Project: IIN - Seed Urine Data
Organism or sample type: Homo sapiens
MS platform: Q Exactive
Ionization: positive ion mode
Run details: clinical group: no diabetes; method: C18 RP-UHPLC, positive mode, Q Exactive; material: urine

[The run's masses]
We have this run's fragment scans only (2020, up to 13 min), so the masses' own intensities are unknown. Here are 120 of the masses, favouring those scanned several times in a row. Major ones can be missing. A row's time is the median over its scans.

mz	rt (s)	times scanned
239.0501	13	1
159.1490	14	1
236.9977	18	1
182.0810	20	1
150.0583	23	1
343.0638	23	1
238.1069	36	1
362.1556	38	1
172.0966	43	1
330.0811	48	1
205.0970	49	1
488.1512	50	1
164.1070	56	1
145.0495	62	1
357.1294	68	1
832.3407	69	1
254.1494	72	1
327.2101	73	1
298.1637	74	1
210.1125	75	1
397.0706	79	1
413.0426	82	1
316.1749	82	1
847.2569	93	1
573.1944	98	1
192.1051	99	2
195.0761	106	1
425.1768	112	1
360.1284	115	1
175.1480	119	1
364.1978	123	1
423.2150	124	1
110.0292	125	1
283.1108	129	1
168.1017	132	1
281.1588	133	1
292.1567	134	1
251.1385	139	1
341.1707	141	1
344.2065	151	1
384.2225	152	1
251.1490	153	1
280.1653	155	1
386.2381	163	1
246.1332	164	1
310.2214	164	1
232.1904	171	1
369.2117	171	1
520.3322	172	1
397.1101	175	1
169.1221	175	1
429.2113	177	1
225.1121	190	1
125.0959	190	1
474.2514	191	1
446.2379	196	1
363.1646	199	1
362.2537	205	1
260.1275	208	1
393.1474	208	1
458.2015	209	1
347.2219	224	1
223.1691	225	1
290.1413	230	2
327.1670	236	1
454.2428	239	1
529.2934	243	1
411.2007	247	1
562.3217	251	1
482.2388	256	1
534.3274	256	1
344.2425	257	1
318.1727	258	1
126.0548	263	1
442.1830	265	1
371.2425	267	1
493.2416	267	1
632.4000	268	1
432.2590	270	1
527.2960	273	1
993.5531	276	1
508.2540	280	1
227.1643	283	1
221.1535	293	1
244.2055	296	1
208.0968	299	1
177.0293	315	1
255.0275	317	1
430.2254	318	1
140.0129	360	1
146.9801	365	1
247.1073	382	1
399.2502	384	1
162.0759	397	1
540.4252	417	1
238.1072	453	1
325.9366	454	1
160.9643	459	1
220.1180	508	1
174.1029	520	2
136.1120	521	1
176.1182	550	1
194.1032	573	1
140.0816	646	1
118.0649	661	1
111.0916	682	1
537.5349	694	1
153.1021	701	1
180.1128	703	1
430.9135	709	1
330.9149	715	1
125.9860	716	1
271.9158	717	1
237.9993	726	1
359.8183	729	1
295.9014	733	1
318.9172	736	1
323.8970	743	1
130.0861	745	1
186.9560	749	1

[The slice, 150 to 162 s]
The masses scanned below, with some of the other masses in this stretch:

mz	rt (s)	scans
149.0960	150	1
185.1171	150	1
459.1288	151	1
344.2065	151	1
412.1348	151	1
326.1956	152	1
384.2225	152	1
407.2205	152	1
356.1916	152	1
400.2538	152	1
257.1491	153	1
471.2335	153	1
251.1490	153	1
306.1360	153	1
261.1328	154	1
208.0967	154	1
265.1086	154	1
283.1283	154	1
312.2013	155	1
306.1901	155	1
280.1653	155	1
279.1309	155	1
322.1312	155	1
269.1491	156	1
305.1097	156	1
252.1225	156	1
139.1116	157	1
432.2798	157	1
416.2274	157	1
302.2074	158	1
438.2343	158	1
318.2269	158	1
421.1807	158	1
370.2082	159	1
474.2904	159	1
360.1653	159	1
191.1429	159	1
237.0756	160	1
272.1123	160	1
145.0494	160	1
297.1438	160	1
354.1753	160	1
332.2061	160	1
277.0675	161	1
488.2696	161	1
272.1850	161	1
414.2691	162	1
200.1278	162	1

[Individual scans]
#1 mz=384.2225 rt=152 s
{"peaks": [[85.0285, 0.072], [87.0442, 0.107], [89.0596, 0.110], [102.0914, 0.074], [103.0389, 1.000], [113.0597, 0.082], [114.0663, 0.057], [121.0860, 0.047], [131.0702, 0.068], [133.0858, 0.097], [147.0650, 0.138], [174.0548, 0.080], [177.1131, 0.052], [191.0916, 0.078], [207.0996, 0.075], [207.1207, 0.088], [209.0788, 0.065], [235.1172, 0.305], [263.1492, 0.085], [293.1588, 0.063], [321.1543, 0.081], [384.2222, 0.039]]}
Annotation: Ion formula probably C16H34NO9+.
Chance of each structure for C16H30O9 [M+NH4]+:
- CCOC(=O)COCCOCCOCCOCCOCC(=O)OCC: 22%
- CC(C)(C)OC(=O)COCCOCCOCCOCCOCC(=O)O: 8%
- something else: 70%
Annotated peaks:
- 85.0285 C4H5O2+
- 87.0442 C4H7O2+
- 89.0596 C4H9O2+
- 103.0389 C4H7O3+
- 113.0597 C6H9O2+
- 121.0860 C5H13O3+
- 131.0702 C6H11O3+
- 133.0858 C6H13O3+
- 147.0650 C6H11O4+
- 174.0548 C10H8NO2+
- 191.0916 C8H15O5+
- 235.1172 C10H19O6+
- 263.1492 C12H23O6+
- 293.1588 C13H25O7+
- 321.1543 C14H25O8+
- 384.2222 precursor

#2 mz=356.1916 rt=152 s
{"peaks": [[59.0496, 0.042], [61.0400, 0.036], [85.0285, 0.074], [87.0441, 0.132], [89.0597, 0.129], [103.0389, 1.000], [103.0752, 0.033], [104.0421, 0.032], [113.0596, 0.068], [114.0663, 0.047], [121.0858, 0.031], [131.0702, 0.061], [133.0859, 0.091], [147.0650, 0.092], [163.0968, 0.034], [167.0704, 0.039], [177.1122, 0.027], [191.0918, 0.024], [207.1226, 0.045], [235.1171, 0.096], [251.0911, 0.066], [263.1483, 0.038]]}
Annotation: Likely magnesium adduct ion: MgC16H30NO6+.

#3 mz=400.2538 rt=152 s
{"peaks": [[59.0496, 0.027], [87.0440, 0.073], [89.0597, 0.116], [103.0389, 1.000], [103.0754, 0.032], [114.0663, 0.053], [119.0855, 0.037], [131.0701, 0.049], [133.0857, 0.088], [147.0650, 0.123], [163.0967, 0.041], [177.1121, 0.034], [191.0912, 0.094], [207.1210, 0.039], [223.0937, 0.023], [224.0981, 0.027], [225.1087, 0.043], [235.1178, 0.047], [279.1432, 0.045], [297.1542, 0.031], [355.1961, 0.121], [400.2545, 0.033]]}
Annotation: Ion C17H38NO9+, likely [M+NH4]+ of C17H34O9; structure open.
Annotated peaks:
- 87.0440 C4H7O2+
- 89.0597 C4H9O2+
- 103.0389 C4H7O3+
- 131.0701 C6H11O3+
- 133.0857 C6H13O3+
- 147.0650 C6H11O4+
- 163.0967 C7H15O4+
- 191.0912 C8H15O5+
- 355.1961 C15H31O9+
- 400.2545 precursor

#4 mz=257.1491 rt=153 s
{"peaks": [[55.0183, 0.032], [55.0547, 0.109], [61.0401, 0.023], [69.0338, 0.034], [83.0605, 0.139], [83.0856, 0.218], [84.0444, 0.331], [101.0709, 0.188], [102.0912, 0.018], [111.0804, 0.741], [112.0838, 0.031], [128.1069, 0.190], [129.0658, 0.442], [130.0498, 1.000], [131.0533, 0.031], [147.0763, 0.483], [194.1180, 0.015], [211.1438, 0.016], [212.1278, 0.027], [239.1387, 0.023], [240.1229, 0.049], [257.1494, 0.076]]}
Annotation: Ion C12H21N2O4+, likely [M+H]+ of C12H20N2O4; structure open. Class: Carboxylic acids and derivatives.
Chance of each structure for C12H20N2O4 [M+H]+:
- N(2)-[(2E)-3-methylhex-2-enoyl]-glutamine, CCCC(C)=CC(=O)NC(CCC(N)=O)C(=O)O: 17%
- 5-amino-2-(hept-2-enoylamino)-5-oxopentanoic acid, CCCCC=CC(=O)NC(CCC(N)=O)C(=O)O (in silico): 6%
- something else: 77%
Annotated peaks:
- 55.0547 C4H7+
- 83.0605 C4H7N2+
- 83.0856 C6H11+
- 84.0444 C4H6NO+
- 101.0709 C4H9N2O+
- 111.0804 C7H11O+
- 128.1069 C7H14NO+
- 129.0658 C5H9N2O2+
- 130.0498 C5H8NO3+
- 147.0763 C5H11N2O3+
- 240.1229 C12H18NO4+
- 257.1494 precursor

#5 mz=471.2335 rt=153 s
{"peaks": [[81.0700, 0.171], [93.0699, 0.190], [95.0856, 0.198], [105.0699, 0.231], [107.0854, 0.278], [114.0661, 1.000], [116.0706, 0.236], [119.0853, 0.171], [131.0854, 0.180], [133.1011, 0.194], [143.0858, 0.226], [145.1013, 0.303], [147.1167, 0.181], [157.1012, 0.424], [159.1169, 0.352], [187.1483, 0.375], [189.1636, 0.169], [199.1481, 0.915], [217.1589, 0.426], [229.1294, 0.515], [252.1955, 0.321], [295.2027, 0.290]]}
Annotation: Losses from the precursor: C6H8O6 to 295.2027. Fragments with one fitting formula: 159.1169 C12H15+, 157.1012 C12H13+, 147.1167 C11H15+, 145.1013 C11H13+, 143.0858 C11H11+, 133.1011 C10H13+, 131.0854 C10H11+, 119.0853 C9H11+, 116.0706 C5H10NO2+, 114.0661 C4H8N3O+, 107.0854 C8H11+, 105.0699 C8H9+, 95.0856 C7H11+, 93.0699 C7H9+, 81.0700 C6H9+. No confident formula. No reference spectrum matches.

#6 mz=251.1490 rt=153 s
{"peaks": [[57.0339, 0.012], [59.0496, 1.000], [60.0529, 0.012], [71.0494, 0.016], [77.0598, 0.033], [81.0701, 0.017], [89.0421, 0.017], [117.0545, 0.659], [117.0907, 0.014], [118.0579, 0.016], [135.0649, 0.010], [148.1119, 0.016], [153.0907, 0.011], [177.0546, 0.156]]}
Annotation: Ion C11H23O6+, likely [M+H]+ of C11H22O6; structure open.
Annotated peaks:
- 59.0496 C3H7O+
- 117.0545 C5H9O3+

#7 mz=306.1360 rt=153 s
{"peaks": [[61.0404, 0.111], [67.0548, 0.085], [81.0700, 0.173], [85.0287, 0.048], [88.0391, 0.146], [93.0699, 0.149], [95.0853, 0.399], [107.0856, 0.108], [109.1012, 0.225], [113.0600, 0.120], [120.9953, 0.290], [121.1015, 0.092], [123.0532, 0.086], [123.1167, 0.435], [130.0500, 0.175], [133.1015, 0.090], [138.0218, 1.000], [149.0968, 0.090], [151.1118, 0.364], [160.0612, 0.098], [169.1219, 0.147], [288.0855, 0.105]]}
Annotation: Formula candidates: C13H24NO5S+ 0.52. The first would be C13H23NO5S as [M+H]+. Under C13H24NO5S+: fragments: 169.1219 C10H17O2+, 160.0612 C6H10NO4+, 151.1118 C10H15O+, 149.0968 C10H13O+, 138.0218 C3H8NO3S+, 133.1015 C10H13+, 130.0500 C5H8NO3+, 123.1167 C9H15+, 121.1015 C9H13+, 120.9953 C3H5O3S+, 113.0600 C6H9O2+, 109.1012 C8H13+, 107.0856 C8H11+, 95.0853 C7H11+, 93.0699 C7H9+, 88.0391 C3H6NO2+, 85.0287 C4H5O2+, 81.0700 C6H9+, 67.0548 C5H7+. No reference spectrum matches.

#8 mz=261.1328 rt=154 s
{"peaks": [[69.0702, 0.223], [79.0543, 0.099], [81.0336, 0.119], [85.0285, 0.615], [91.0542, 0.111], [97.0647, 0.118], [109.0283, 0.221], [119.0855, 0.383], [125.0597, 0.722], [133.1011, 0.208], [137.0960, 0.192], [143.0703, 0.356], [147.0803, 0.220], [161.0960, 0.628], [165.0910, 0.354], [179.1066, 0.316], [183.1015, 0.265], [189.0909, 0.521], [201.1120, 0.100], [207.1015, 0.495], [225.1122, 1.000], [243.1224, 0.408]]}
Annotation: Ion C12H21O6+, likely [M+H]+ of C12H20O6; structure open.
Annotated peaks:
- 69.0702 C5H9+
- 79.0543 C6H7+
- 81.0336 C5H5O+
- 85.0285 C4H5O2+
- 91.0542 C7H7+
- 97.0647 C6H9O+
- 109.0283 C6H5O2+
- 119.0855 C9H11+
- 125.0597 C7H9O2+
- 133.1011 C10H13+
- 137.0960 C9H13O+
- 143.0703 C7H11O3+
- 147.0803 C10H11O+
- 161.0960 C11H13O+
- 165.0910 C10H13O2+
- 179.1066 C11H15O2+
- 183.1015 C10H15O3+
- 189.0909 C12H13O2+
- 201.1120 C10H17O4+
- 207.1015 C12H15O3+
- 225.1122 C12H17O4+
- 243.1224 C12H19O5+

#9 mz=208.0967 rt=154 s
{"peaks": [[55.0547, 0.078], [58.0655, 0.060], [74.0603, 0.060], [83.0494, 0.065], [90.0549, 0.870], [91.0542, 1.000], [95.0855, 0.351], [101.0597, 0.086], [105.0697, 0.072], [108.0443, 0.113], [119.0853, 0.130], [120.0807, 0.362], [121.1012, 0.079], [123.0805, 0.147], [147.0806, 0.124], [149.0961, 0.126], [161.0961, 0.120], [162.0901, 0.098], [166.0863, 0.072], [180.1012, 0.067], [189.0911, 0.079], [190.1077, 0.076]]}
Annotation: Ion C11H14NO3+, likely [M+H]+ of C11H13NO3; structure open.
Chance of each structure for C11H13NO3 [M+H]+:
- phenylacetylalanine, CC(NC(=O)Cc1ccccc1)C(=O)O: 20%
- something else: 80%
Annotated peaks:
- 55.0547 C4H7+
- 58.0655 C3H8N+
- 74.0603 C3H8NO+
- 83.0494 C5H7O+
- 90.0549 C3H8NO2+
- 91.0542 C7H7+
- 95.0855 C7H11+
- 101.0597 C5H9O2+
- 105.0697 C8H9+
- 108.0443 C6H6NO+
- 119.0853 C9H11+
- 120.0807 C8H10N+
- 121.1012 C9H13+
- 123.0805 C8H11O+
- 147.0806 C10H11O+
- 149.0961 C10H13O+
- 166.0863 C9H12NO2+
- 180.1012 C10H14NO2+

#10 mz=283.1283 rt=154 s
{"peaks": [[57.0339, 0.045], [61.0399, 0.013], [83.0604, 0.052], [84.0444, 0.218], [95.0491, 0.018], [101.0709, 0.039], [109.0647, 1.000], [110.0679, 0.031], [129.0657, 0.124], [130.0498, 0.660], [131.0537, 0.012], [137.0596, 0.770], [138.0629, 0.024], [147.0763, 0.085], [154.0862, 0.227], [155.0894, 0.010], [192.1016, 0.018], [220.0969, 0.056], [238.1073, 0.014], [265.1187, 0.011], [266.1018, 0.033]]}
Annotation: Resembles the [M+H]+ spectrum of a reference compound (CC=CC=CC(=O)NC(CCC(N)=O)C(=O)O, m/z 241.1183); the precursor differs by +C2H2O. Likely C13H18N2O5, observed as [M+H]+. The formula is firmer than the structure.
Annotated peaks:
- 57.0339 C3H5O+
- 83.0604 C4H7N2+
- 84.0444 C4H6NO+
- 95.0491 C6H7O+
- 101.0709 C4H9N2O+
- 109.0647 C7H9O+
- 129.0657 C5H9N2O2+
- 130.0498 C5H8NO3+
- 137.0596 C8H9O2+
- 147.0763 C5H11N2O3+
- 154.0862 C8H12NO2+
- 238.1073 C12H16NO4+
- 266.1018 C13H16NO5+

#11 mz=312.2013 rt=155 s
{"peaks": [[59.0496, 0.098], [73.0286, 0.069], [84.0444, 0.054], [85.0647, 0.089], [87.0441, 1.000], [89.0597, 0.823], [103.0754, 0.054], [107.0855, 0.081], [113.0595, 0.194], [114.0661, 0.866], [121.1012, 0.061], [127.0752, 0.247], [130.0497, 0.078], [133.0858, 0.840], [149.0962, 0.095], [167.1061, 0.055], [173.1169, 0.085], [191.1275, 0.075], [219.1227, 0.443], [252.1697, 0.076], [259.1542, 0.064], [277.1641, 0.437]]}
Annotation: Ion C13H30NO7+, likely [M+NH4]+ of C13H26O7; structure open.
Annotated peaks:
- 59.0496 C3H7O+
- 73.0286 C3H5O2+
- 85.0647 C5H9O+
- 87.0441 C4H7O2+
- 89.0597 C4H9O2+
- 103.0754 C5H11O2+
- 107.0855 C8H11+
- 113.0595 C6H9O2+
- 121.1012 C9H13+
- 127.0752 C7H11O2+
- 133.0858 C6H13O3+
- 149.0962 C10H13O+
- 167.1061 C10H15O2+
- 191.1275 C9H19O4+
- 219.1227 C10H19O5+
- 259.1542 C13H23O5+
- 277.1641 C13H25O6+

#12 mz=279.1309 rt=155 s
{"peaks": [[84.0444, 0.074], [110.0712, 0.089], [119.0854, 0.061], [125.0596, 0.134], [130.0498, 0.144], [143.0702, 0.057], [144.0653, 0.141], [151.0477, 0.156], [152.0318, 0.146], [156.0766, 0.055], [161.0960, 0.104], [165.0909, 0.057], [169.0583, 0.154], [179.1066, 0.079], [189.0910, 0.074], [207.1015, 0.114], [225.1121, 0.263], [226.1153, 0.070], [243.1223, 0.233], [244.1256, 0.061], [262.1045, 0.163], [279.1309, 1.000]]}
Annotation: Elutes with scan 4, and the two masses fit one molecule, C12H20N2O4, as [M+H]+ there and [M+Na]+ here. That would make the ion C12H20N2NaO4+.
Annotated peaks:
- 84.0444 C4H6NO+
- 119.0854 C9H11+
- 125.0596 C7H9O2+
- 130.0498 C5H8NO3+
- 143.0702 C7H11O3+
- 144.0653 C6H10NO3+
- 151.0477 C5H8N2NaO2+
- 152.0318 C5H7NNaO3+
- 161.0960 C11H13O+
- 165.0909 C10H13O2+
- 169.0583 C5H10N2NaO3+
- 179.1066 C11H15O2+
- 189.0910 C12H13O2+
- 207.1015 C12H15O3+
- 225.1121 C12H17O4+
- 262.1045 C12H17NNaO4+
- 279.1309 precursor

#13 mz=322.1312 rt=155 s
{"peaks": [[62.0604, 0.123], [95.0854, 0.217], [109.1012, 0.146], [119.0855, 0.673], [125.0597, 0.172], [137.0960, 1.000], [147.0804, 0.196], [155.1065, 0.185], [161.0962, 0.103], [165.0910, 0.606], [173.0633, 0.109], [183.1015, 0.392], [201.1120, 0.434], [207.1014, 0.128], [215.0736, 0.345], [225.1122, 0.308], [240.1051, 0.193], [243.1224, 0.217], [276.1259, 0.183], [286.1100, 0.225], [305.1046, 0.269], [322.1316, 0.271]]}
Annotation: Ion C13H24NO6S+, likely [M+H]+ of C13H23NO6S; structure open.
Chance of each structure for C13H23NO6S [M+H]+:
- NC(CSC(CCCCCCC(=O)O)CC(=O)O)C(=O)O (in silico): 11%
- something else: 89%
Annotated peaks:
- 62.0604 C2H8NO+
- 95.0854 C7H11+
- 109.1012 C8H13+
- 119.0855 C9H11+
- 125.0597 C7H9O2+
- 137.0960 C9H13O+
- 147.0804 C10H11O+
- 155.1065 C9H15O2+
- 161.0962 C11H13O+
- 165.0910 C10H13O2+
- 173.0633 C8H13O2S+
- 183.1015 C10H15O3+
- 201.1120 C10H17O4+
- 207.1014 C12H15O3+
- 215.0736 C10H15O3S+
- 225.1122 C12H17O4+
- 240.1051 C12H18NO2S+
- 243.1224 C12H19O5+
- 276.1259 C12H22NO4S+
- 286.1100 C13H20NO4S+
- 305.1046 C13H21O6S+
- 322.1316 precursor

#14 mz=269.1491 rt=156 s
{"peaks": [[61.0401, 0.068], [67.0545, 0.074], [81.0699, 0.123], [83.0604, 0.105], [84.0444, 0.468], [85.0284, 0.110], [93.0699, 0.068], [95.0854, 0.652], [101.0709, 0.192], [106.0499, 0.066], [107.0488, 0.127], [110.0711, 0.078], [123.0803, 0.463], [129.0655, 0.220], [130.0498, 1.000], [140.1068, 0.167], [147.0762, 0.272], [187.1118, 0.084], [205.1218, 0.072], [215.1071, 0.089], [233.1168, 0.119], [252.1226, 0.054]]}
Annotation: Ion C13H21N2O4+, likely [M+H]+ of C13H20N2O4; structure open. Class: Carboxylic acids and derivatives.
Annotated peaks:
- 67.0545 C5H7+
- 81.0699 C6H9+
- 83.0604 C4H7N2+
- 84.0444 C4H6NO+
- 85.0284 C4H5O2+
- 93.0699 C7H9+
- 95.0854 C7H11+
- 101.0709 C4H9N2O+
- 106.0499 C3H8NO3+
- 107.0488 C7H7O+
- 123.0803 C8H11O+
- 129.0655 C5H9N2O2+
- 130.0498 C5H8NO3+
- 140.1068 C8H14NO+
- 147.0762 C5H11N2O3+
- 252.1226 C13H18NO4+

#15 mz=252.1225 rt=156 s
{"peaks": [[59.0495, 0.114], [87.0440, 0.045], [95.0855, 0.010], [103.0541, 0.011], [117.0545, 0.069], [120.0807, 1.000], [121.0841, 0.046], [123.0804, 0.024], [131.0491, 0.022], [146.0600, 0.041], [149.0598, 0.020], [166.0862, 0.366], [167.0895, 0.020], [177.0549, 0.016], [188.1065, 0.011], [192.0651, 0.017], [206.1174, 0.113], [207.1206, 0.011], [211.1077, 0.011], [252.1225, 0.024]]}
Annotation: Elutes with scan 14, and together they fit one molecule, C13H20N2O4, as [M+H]+ there and [M+H-NH3]+ here. So this ion is probably C13H18NO4+.
Annotated peaks:
- 59.0495 C3H7O+
- 87.0440 C4H7O2+
- 103.0541 C8H7+
- 120.0807 C8H10N+
- 131.0491 C9H7O+
- 146.0600 C9H8NO+
- 149.0598 C9H9O2+
- 166.0862 C9H12NO2+
- 188.1065 C12H14NO+
- 192.0651 C10H10NO3+
- 206.1174 C12H16NO2+
- 252.1225 precursor

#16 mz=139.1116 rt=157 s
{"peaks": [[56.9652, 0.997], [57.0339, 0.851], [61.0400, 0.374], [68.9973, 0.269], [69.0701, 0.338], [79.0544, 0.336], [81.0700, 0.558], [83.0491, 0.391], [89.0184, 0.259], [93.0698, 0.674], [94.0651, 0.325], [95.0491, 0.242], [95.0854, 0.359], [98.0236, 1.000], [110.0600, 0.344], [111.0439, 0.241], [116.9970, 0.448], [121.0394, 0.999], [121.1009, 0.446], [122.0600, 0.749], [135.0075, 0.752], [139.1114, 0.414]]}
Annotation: Ion C9H15O+, likely [M+H]+ of C9H14O; structure open. Some main peaks are unassigned, so the spectrum may be mixed.

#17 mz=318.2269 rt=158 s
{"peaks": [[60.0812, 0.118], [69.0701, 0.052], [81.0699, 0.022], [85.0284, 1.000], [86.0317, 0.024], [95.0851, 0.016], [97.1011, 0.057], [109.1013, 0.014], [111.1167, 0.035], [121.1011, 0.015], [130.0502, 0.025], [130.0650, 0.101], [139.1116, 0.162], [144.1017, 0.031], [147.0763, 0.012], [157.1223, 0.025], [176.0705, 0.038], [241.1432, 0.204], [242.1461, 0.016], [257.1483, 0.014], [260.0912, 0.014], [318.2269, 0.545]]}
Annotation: Level 3: CAR 9:0;O | C16H31NO5 | [M+H]+. The places of the oxygens and of any double bond are not determined.
Annotated peaks:
- 60.0812 C3H10N+
- 69.0701 C5H9+
- 85.0284 C4H5O2+
- 97.1011 C7H13+
- 130.0650 C9H8N+
- 139.1116 C9H15O+
- 241.1432 C13H21O4+
- 318.2269 precursor

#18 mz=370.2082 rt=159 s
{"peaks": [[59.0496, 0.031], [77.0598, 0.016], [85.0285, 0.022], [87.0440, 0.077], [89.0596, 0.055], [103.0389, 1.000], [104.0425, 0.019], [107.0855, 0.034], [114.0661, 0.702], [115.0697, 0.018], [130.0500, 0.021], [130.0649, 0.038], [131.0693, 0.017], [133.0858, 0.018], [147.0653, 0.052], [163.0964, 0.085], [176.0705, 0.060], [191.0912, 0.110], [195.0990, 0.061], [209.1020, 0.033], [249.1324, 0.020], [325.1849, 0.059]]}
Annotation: Fragments with one fitting formula: 114.0661 C4H8N3O+, 103.0389 C4H7O3+, 89.0596 C4H9O2+, 87.0440 C4H7O2+. Formula candidates: C16H28N5O5+ 0.18. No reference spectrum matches.

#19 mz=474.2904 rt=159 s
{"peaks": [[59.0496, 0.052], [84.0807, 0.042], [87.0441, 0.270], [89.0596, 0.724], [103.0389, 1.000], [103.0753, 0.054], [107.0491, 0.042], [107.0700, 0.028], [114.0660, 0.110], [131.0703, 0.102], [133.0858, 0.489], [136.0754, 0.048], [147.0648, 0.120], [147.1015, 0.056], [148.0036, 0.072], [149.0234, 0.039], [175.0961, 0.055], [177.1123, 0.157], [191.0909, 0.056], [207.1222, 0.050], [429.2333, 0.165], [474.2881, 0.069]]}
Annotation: Ion C20H44NO11+, likely [M+NH4]+ of C20H40O11; structure open.
Chance of each structure for C20H40O11 [M+NH4]+:
- CCOC(=O)COCCOCCOCCOCCOCCOCCOCCOCCO (in silico): 19%
- something else: 81%
Annotated peaks:
- 59.0496 C3H7O+
- 87.0441 C4H7O2+
- 89.0596 C4H9O2+
- 103.0389 C4H7O3+
- 103.0753 C5H11O2+
- 107.0491 C7H7O+
- 131.0703 C6H11O3+
- 133.0858 C6H13O3+
- 147.0648 C6H11O4+
- 147.1015 C7H15O3+
- 175.0961 C8H15O4+
- 177.1123 C8H17O4+
- 191.0909 C8H15O5+
- 207.1222 C9H19O5+
- 429.2333 C18H37O11+
- 474.2881 precursor

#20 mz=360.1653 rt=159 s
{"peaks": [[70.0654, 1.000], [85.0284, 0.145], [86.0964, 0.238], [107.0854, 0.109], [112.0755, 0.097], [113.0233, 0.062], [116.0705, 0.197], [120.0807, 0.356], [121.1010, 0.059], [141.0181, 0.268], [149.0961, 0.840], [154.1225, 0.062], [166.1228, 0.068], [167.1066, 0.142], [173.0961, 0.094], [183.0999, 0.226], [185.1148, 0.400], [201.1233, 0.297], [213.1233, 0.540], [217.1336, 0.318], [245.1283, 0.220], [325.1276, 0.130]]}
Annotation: Ion formula probably C16H26NO8+.
Annotated peaks:
- 85.0284 C4H5O2+
- 107.0854 C8H11+
- 113.0233 C5H5O3+
- 121.1010 C9H13+
- 141.0181 C6H5O4+
- 149.0961 C10H13O+
- 154.1225 C9H16NO+
- 166.1228 C10H16NO+
- 167.1066 C10H15O2+
- 173.0961 C12H13O+
- 325.1276 C16H21O7+

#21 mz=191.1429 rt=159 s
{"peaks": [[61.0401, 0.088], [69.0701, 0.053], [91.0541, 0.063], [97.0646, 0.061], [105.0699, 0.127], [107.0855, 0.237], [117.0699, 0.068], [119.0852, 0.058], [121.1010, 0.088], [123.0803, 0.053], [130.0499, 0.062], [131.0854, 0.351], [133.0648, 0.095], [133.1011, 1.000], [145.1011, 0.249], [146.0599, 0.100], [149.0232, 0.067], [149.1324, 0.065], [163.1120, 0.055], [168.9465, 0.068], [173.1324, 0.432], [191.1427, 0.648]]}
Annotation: Composition C13H19O+; not identified further.
Annotated peaks:
- 69.0701 C5H9+
- 91.0541 C7H7+
- 97.0646 C6H9O+
- 105.0699 C8H9+
- 107.0855 C8H11+
- 117.0699 C9H9+
- 119.0852 C9H11+
- 121.1010 C9H13+
- 123.0803 C8H11O+
- 131.0854 C10H11+
- 133.0648 C9H9O+
- 133.1011 C10H13+
- 145.1011 C11H13+
- 149.1324 C11H17+
- 163.1120 C11H15O+
- 173.1324 C13H17+
- 191.1427 precursor

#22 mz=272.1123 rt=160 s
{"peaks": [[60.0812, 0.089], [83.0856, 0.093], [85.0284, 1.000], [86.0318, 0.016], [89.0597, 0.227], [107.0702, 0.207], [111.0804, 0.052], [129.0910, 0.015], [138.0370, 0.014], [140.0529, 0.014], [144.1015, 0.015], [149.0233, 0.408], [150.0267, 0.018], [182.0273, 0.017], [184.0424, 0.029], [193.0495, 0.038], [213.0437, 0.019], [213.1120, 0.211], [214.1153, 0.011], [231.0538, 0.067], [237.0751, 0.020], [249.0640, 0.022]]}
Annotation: Ion formula probably C12H18NO6+.
Annotated peaks:
- 60.0812 C3H10N+
- 83.0856 C6H11+
- 85.0284 C4H5O2+
- 89.0597 C4H9O2+
- 107.0702 C4H11O3+
- 111.0804 C7H11O+
- 149.0233 C8H5O3+
- 213.1120 C11H17O4+

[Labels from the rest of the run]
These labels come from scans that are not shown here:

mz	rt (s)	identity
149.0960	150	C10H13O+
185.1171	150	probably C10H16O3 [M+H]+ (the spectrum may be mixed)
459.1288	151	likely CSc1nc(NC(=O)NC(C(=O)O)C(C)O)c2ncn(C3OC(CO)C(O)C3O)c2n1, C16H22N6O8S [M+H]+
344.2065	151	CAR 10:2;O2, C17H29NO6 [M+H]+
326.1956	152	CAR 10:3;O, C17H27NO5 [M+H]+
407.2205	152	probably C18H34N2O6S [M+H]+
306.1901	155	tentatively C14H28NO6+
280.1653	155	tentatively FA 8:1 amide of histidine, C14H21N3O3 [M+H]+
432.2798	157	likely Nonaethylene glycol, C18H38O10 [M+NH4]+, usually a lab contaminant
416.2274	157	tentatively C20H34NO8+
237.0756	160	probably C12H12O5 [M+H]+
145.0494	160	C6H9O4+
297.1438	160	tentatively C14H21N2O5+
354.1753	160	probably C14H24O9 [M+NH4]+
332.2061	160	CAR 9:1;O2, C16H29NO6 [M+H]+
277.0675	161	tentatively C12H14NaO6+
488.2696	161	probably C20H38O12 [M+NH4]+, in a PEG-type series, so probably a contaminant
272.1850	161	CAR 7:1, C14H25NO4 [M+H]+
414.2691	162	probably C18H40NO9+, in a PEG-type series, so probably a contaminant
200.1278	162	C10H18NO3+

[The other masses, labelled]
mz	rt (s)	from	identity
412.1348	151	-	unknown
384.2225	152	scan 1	tentatively C16H34NO9+
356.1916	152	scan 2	probably a magnesium adduct ion, in a PEG-type series, so probably a contaminant
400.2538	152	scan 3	probably C17H34O9 [M+NH4]+
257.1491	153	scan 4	probably C12H20N2O4 [M+H]+
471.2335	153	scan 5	unknown
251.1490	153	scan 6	probably C11H22O6 [M+H]+
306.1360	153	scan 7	unknown
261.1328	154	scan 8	probably C12H20O6 [M+H]+
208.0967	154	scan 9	probably C11H13NO3 [M+H]+
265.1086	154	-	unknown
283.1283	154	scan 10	probably C13H18N2O5 [M+H]+
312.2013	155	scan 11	probably C13H26O7 [M+NH4]+
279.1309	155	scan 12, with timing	probably [M+Na]+ of the molecule that gives 257.1491 (C12H20N2O4)
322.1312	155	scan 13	probably C13H23NO6S [M+H]+
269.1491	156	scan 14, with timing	probably [M+NH4]+ of the molecule that gives 252.1225 (C13H17NO4)
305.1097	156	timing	probably [M+Na]+ of the molecule that gives 283.1283 (C13H18N2O5)
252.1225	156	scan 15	probably C13H17NO4 [M+H]+
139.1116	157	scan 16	probably C9H14O [M+H]+ (the spectrum may be mixed)
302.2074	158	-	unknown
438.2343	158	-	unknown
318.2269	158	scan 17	CAR 9:0;O, C16H31NO5 [M+H]+
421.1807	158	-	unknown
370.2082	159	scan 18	unknown
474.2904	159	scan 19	probably C20H40O11 [M+NH4]+, in a PEG-type series, so probably a contaminant
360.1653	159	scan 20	tentatively C16H26NO8+
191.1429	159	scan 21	C13H19O+
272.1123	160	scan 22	tentatively C12H18NO6+

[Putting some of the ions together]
- At 153 s, 2 masses probably come from one molecule, C12H20N2O4: 257.1491 [M+H]+ and 279.1309 [M+Na]+.
- At 154 s, 2 masses probably come from one molecule, C13H18N2O5: 283.1283 [M+H]+ and 305.1097 [M+Na]+.
- At 156 s, 2 masses probably come from one molecule, C13H17NO4: 252.1225 [M+H]+ and 269.1491 [M+NH4]+.